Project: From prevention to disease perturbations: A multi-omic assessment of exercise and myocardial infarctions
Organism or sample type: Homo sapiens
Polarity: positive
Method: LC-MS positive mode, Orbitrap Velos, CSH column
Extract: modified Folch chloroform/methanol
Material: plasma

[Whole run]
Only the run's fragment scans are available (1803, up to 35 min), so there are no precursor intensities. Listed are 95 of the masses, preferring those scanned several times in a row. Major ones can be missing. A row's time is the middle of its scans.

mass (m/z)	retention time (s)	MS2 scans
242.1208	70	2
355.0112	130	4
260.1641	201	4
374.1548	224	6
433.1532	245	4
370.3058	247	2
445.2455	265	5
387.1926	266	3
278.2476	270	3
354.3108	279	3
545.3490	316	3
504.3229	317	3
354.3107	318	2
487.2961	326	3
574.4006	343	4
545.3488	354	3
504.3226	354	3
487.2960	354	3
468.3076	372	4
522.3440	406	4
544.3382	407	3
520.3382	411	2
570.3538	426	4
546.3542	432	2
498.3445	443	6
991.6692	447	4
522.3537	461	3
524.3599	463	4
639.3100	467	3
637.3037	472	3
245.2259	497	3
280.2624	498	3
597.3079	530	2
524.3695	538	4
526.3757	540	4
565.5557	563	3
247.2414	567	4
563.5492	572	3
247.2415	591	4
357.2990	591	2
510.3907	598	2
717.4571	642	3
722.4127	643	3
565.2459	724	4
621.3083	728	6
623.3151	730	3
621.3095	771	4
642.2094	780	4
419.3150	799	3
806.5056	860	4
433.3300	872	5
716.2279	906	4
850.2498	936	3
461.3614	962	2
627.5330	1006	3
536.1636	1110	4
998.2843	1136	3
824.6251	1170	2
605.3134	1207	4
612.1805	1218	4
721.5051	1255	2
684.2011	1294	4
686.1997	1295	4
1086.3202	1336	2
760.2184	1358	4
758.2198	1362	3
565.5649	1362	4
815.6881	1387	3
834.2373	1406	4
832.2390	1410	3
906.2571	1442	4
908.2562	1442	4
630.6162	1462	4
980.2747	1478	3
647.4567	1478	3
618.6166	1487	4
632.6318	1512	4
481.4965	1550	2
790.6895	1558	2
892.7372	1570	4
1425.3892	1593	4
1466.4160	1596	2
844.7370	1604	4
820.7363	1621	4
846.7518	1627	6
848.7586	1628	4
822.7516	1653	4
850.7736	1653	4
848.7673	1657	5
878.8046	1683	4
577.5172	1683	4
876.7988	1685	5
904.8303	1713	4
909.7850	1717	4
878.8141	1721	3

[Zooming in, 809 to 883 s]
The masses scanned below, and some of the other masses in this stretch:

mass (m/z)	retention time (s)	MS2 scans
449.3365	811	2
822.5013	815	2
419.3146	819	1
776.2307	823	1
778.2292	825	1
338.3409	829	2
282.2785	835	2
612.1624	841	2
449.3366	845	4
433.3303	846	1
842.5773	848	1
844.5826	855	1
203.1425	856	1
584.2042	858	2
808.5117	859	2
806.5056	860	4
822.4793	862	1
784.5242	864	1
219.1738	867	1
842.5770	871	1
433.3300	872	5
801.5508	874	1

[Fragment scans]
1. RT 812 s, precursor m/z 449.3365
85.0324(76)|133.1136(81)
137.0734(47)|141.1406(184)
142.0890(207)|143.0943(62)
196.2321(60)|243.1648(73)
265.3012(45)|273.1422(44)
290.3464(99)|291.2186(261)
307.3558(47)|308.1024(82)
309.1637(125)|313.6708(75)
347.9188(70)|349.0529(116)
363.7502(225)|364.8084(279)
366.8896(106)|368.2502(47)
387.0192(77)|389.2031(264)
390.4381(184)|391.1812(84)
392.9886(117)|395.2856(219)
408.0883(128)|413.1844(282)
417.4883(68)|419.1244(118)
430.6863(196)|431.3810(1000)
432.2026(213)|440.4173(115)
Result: Tentative composition C26H45N2O4+. A better scan would help confirm this. Much of the strong signal is not assigned to this ion.

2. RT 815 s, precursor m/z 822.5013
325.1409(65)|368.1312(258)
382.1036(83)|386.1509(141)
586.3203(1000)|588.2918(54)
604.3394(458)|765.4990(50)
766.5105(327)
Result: C48H69N3NaO7+; most likely C48H69N3O7 as [M+Na]+. No structure assigned. A better scan would help confirm this.
Possible structures for C48H69N3O7 [M+Na]+ (probability): CC(C)(C)c1cc(Cn2c(=O)n(Cc3cc(C(C)(C)C)c(O)c(C(C)(C)C)c3)c(=O)n(Cc3cc(C(C)(C)C)c(O)c(C(C)(C)CO)c3)c2=O)cc(C(C)(C)C)c1O (in silico), p=0.05; CC(C)(C)c1cc(Cn2c(=O)n(Cc3cc(C(C)(C)C)c(O)c(C(C)(C)C)c3)c(=O)n(C(O)c3cc(C(C)(C)C)c(O)c(C(C)(C)C)c3)c2=O)cc(C(C)(C)C)c1O (in silico), p=0.03; CC(C)(C)c1cc(Cn2c(=O)n(Cc3cc(C(C)(C)C)c(O)c(C(C)(C)C)c3)c(=O)n(Cc3cc(C(C)(C)C)c(O)c(C(C)(C)C)c3O)c2=O)cc(C(C)(C)C)c1O (in silico), p=0.03; not listed, p=0.89
Peaks: m/z 766.5105 C46H69N3NaO5+ (loss of C2O2); m/z 588.2918 C33H43NNaO7+; m/z 368.1312 C27H16N2+•; m/z 325.1409 C18H22NaO4+

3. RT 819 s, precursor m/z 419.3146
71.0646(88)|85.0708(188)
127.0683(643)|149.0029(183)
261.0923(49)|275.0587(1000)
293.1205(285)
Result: Composition C26H43O4+; not identified further. A better scan would help confirm this. Much of the strong signal is not assigned to this ion.

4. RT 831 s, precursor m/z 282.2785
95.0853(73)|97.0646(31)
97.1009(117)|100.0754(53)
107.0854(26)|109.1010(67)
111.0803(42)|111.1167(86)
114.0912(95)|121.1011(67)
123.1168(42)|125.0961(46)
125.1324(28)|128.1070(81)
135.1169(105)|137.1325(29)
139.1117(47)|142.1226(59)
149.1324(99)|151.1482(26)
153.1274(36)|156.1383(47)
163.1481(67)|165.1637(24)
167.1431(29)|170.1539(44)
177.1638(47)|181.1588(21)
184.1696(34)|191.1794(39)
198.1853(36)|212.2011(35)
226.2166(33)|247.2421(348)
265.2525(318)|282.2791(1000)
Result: Tentatively the lipid FA 18:1 amide (C18H35NO, [M+H]+).
Peaks: m/z 282.2791 precursor; m/z 265.2525 C18H33O+ (loss of NH3); m/z 247.2421 C18H31+ (loss of H2O + NH3); m/z 226.2166 C14H28NO+ (loss of C4H8); m/z 212.2011 C13H26NO+ (loss of C5H10); m/z 198.1853 C12H24NO+ (loss of C6H12); m/z 184.1696 C11H22NO+ (loss of C7H14); m/z 181.1588 C12H21O+; m/z 170.1539 C10H20NO+; m/z 167.1431 C11H19O+; m/z 165.1637 C12H21+; m/z 156.1383 C9H18NO+; m/z 153.1274 C10H17O+; m/z 151.1482 C11H19+; m/z 149.1324 C11H17+; m/z 142.1226 C8H16NO+; m/z 139.1117 C9H15O+; m/z 137.1325 C10H17+; m/z 135.1169 C10H15+; m/z 128.1070 C7H14NO+; m/z 125.1324 C9H17+; m/z 125.0961 C8H13O+; m/z 123.1168 C9H15+; m/z 121.1011 C9H13+; m/z 114.0912 C6H12NO+; m/z 111.1167 C8H15+; m/z 111.0803 C7H11O+; m/z 109.1010 C8H13+; m/z 107.0854 C8H11+; m/z 100.0754 C5H10NO+; m/z 97.1009 C7H13+; m/z 97.0646 C6H9O+; m/z 95.0853 C7H11+

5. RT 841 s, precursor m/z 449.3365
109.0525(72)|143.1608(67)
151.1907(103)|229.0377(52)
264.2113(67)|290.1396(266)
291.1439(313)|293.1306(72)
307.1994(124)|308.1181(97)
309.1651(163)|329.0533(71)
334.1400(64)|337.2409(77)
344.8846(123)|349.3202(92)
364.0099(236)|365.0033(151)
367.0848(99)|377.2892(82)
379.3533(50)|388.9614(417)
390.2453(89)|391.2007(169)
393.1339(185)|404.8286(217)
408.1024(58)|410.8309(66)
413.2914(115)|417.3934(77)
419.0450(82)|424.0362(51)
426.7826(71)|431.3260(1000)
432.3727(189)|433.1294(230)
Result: Tentative composition C26H45N2O4+.

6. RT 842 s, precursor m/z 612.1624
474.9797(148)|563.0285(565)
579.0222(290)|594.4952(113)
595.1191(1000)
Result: Likely siloxane background ion. A better scan would help confirm this.

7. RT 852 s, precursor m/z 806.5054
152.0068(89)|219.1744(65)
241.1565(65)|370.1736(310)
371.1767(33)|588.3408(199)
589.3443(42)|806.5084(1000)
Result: Tentatively CC(C)Cc1cc(Cn2c(=O)n(Cc3cc(CC(C)C)c(O)c(C(C)(C)C)c3)c(=O)n(Cc3cc(CC(C)C)c(O)c(C(C)(C)C)c3)c2=O)cc(C(C)(C)C)c1O or a related isomer (C48H69N3O6, [M+Na]+). Class: Benzene and substituted derivatives.
Peaks: m/z 806.5084 precursor; m/z 370.1736 C18H25N3NaO4+; m/z 241.1565 C15H22NaO+; m/z 219.1744 C15H23O+; m/z 152.0068 C3H3N3NaO3+

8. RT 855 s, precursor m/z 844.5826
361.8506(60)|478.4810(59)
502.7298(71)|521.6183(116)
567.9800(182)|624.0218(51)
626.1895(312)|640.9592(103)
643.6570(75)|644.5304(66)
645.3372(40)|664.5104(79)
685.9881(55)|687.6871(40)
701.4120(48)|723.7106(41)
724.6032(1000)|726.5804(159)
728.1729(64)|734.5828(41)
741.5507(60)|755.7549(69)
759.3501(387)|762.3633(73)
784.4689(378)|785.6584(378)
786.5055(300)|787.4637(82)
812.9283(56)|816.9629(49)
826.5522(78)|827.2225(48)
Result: Tentative composition C49H83NO8P+. A better scan would help confirm this.

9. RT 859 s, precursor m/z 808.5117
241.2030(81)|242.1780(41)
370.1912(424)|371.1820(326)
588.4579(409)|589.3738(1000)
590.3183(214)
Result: Tentative composition C48H69N3NaO6+. The selected precursor is its M+2 isotope peak.

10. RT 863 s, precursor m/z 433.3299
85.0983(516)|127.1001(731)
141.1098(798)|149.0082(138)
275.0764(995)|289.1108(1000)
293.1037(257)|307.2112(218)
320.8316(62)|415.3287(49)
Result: Tentative composition C27H45O4+. A better scan would help confirm this. Much of the strong signal is not assigned to this ion.

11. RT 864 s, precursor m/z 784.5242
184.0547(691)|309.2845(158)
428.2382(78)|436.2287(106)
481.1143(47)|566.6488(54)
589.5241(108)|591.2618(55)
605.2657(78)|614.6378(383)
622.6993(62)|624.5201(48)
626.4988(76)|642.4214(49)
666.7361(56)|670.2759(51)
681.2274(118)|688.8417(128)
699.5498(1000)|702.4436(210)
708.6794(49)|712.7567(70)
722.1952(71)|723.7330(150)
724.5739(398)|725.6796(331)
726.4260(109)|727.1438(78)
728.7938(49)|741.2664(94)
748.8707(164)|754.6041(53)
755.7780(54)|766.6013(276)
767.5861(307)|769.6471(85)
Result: Elutes with scan 7, and together they fit one molecule, C48H69N3O6, as [M+Na]+ there and [M+H]+ here. The ion is then C48H70N3O6+.

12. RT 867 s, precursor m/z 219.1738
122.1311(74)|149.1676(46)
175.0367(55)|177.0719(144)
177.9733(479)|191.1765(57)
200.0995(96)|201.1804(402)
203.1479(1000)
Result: Tentative composition C15H23O+. A better scan would help confirm this. Much of the strong signal is not assigned to this ion.

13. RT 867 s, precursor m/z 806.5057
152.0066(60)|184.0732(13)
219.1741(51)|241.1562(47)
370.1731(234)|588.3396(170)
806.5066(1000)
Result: Tentatively CC(C)Cc1cc(Cn2c(=O)n(Cc3cc(CC(C)C)c(O)c(C(C)(C)C)c3)c(=O)n(Cc3cc(CC(C)C)c(O)c(C(C)(C)C)c3)c2=O)cc(C(C)(C)C)c1O or a related isomer (C48H69N3O6, [M+Na]+). Class: Benzene and substituted derivatives.
Peaks: m/z 806.5066 precursor; m/z 588.3396 C33H47N3NaO5+; m/z 370.1731 C18H25N3NaO4+; m/z 241.1562 C15H22NaO+; m/z 219.1741 C15H23O+; m/z 152.0066 C3H3N3NaO3+

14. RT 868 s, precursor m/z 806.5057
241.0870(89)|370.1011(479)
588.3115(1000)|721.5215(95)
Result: Tentative composition C48H69N3NaO6+. A better scan would help confirm this.

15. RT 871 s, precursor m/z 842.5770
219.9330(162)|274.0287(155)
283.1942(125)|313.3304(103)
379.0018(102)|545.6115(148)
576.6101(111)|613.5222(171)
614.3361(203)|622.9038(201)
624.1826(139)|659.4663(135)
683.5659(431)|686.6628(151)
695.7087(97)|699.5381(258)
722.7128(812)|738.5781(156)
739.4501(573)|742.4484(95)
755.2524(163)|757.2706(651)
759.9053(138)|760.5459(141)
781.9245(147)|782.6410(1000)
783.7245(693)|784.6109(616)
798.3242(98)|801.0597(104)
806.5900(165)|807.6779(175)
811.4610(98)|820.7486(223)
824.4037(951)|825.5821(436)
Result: Tentative composition C50H76N5O6+. This ion alone may not settle the call.

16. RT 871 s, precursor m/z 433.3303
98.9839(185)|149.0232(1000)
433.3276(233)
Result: Tentative composition C27H45O4+.
Possible structures for C27H44O4 [M+H]+ (probability): 2-O-decyl 1-O-nonyl benzene-1,2-dicarboxylate, CCCCCCCCCCOC(=O)c1ccccc1C(=O)OCCCCCCCCC, p=0.16; not listed, p=0.84
Peaks: m/z 433.3276 precursor; m/z 149.0232 C8H5O3+

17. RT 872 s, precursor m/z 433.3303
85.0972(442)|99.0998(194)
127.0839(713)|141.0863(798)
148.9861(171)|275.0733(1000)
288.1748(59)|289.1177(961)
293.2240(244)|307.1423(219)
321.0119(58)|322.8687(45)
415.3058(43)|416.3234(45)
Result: Tentative composition C27H45O4+. A better scan would help confirm this. Much of the strong signal is not assigned to this ion.

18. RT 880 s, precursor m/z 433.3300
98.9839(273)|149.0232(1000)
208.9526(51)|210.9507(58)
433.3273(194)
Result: Tentative composition C27H45O4+.
Possible structures for C27H44O4 [M+H]+ (probability): 2-O-decyl 1-O-nonyl benzene-1,2-dicarboxylate, CCCCCCCCCCOC(=O)c1ccccc1C(=O)OCCCCCCCCC, p=0.16; not listed, p=0.84
Peaks: m/z 433.3273 precursor; m/z 149.0232 C8H5O3+

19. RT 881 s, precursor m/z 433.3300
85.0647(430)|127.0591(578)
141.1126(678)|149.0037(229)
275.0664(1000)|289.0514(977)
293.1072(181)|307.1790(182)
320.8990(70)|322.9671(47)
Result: Tentative composition C27H45O4+. A better scan would help confirm this. Much of the strong signal is not assigned to this ion.

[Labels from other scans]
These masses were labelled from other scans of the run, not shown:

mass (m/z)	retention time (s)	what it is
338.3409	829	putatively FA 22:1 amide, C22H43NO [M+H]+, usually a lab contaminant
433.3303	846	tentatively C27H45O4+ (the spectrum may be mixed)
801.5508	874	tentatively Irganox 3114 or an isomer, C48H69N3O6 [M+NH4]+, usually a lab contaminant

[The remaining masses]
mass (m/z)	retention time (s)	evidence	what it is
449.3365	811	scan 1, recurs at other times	tentatively C26H45N2O4+ (the spectrum may be mixed) (perhaps background, or a peak's tail)
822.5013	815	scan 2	probably C48H69N3O7 [M+Na]+
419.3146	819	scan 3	probably C26H43O4+ (the spectrum may be mixed)
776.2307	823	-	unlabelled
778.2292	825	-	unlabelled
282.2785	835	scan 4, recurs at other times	tentatively FA 18:1 amide, C18H35NO [M+H]+, usually a lab contaminant (perhaps background, or a peak's tail)
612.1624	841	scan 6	probably a siloxane background ion
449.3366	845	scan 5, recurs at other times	tentatively C26H45N2O4+ (perhaps background, or a peak's tail)
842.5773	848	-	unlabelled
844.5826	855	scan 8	tentatively C49H83NO8P+
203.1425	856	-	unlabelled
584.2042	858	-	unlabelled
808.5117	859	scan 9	perhaps an isotope peak of C48H69N3NaO6+
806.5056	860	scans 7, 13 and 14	tentatively CC(C)Cc1cc(Cn2c(=O)n(Cc3cc(CC(C)C)c(O)c(C(C)(C)C)c3)c(=O)n(Cc3cc(CC(C)C)c(O)c(C(C)(C)C)c3)c2=O)cc(C(C)(C)C)c1O or an isomer, C48H69N3O6 [M+Na]+, usually a lab contaminant
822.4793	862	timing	probably [M+K]+ of the molecule that gives 806.5056 (C48H69N3O6), usually a lab contaminant
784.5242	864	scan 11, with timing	probably [M+H]+ of the molecule that gives 806.5056 (C48H69N3O6), usually a lab contaminant
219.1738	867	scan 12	tentatively C15H23O+ (the spectrum may be mixed)
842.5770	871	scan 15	tentatively C50H76N5O6+
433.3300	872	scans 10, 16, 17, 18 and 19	tentatively C27H45O4+ (the spectrum may be mixed)

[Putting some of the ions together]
- At 860 s, 3 masses probably come from one molecule, tentatively CC(C)Cc1cc(Cn2c(=O)n(Cc3cc(CC(C)C)c(O)c(C(C)(C)C)c3)c(=O)n(Cc3cc(CC(C)C)c(O)c(C(C)(C)C)c3)c2=O)cc(C(C)(C)C)c1O or an isomer (C48H69N3O6), usually a lab contaminant: 806.5056 [M+Na]+, 784.5242 [M+H]+ and 822.4793 [M+K]+.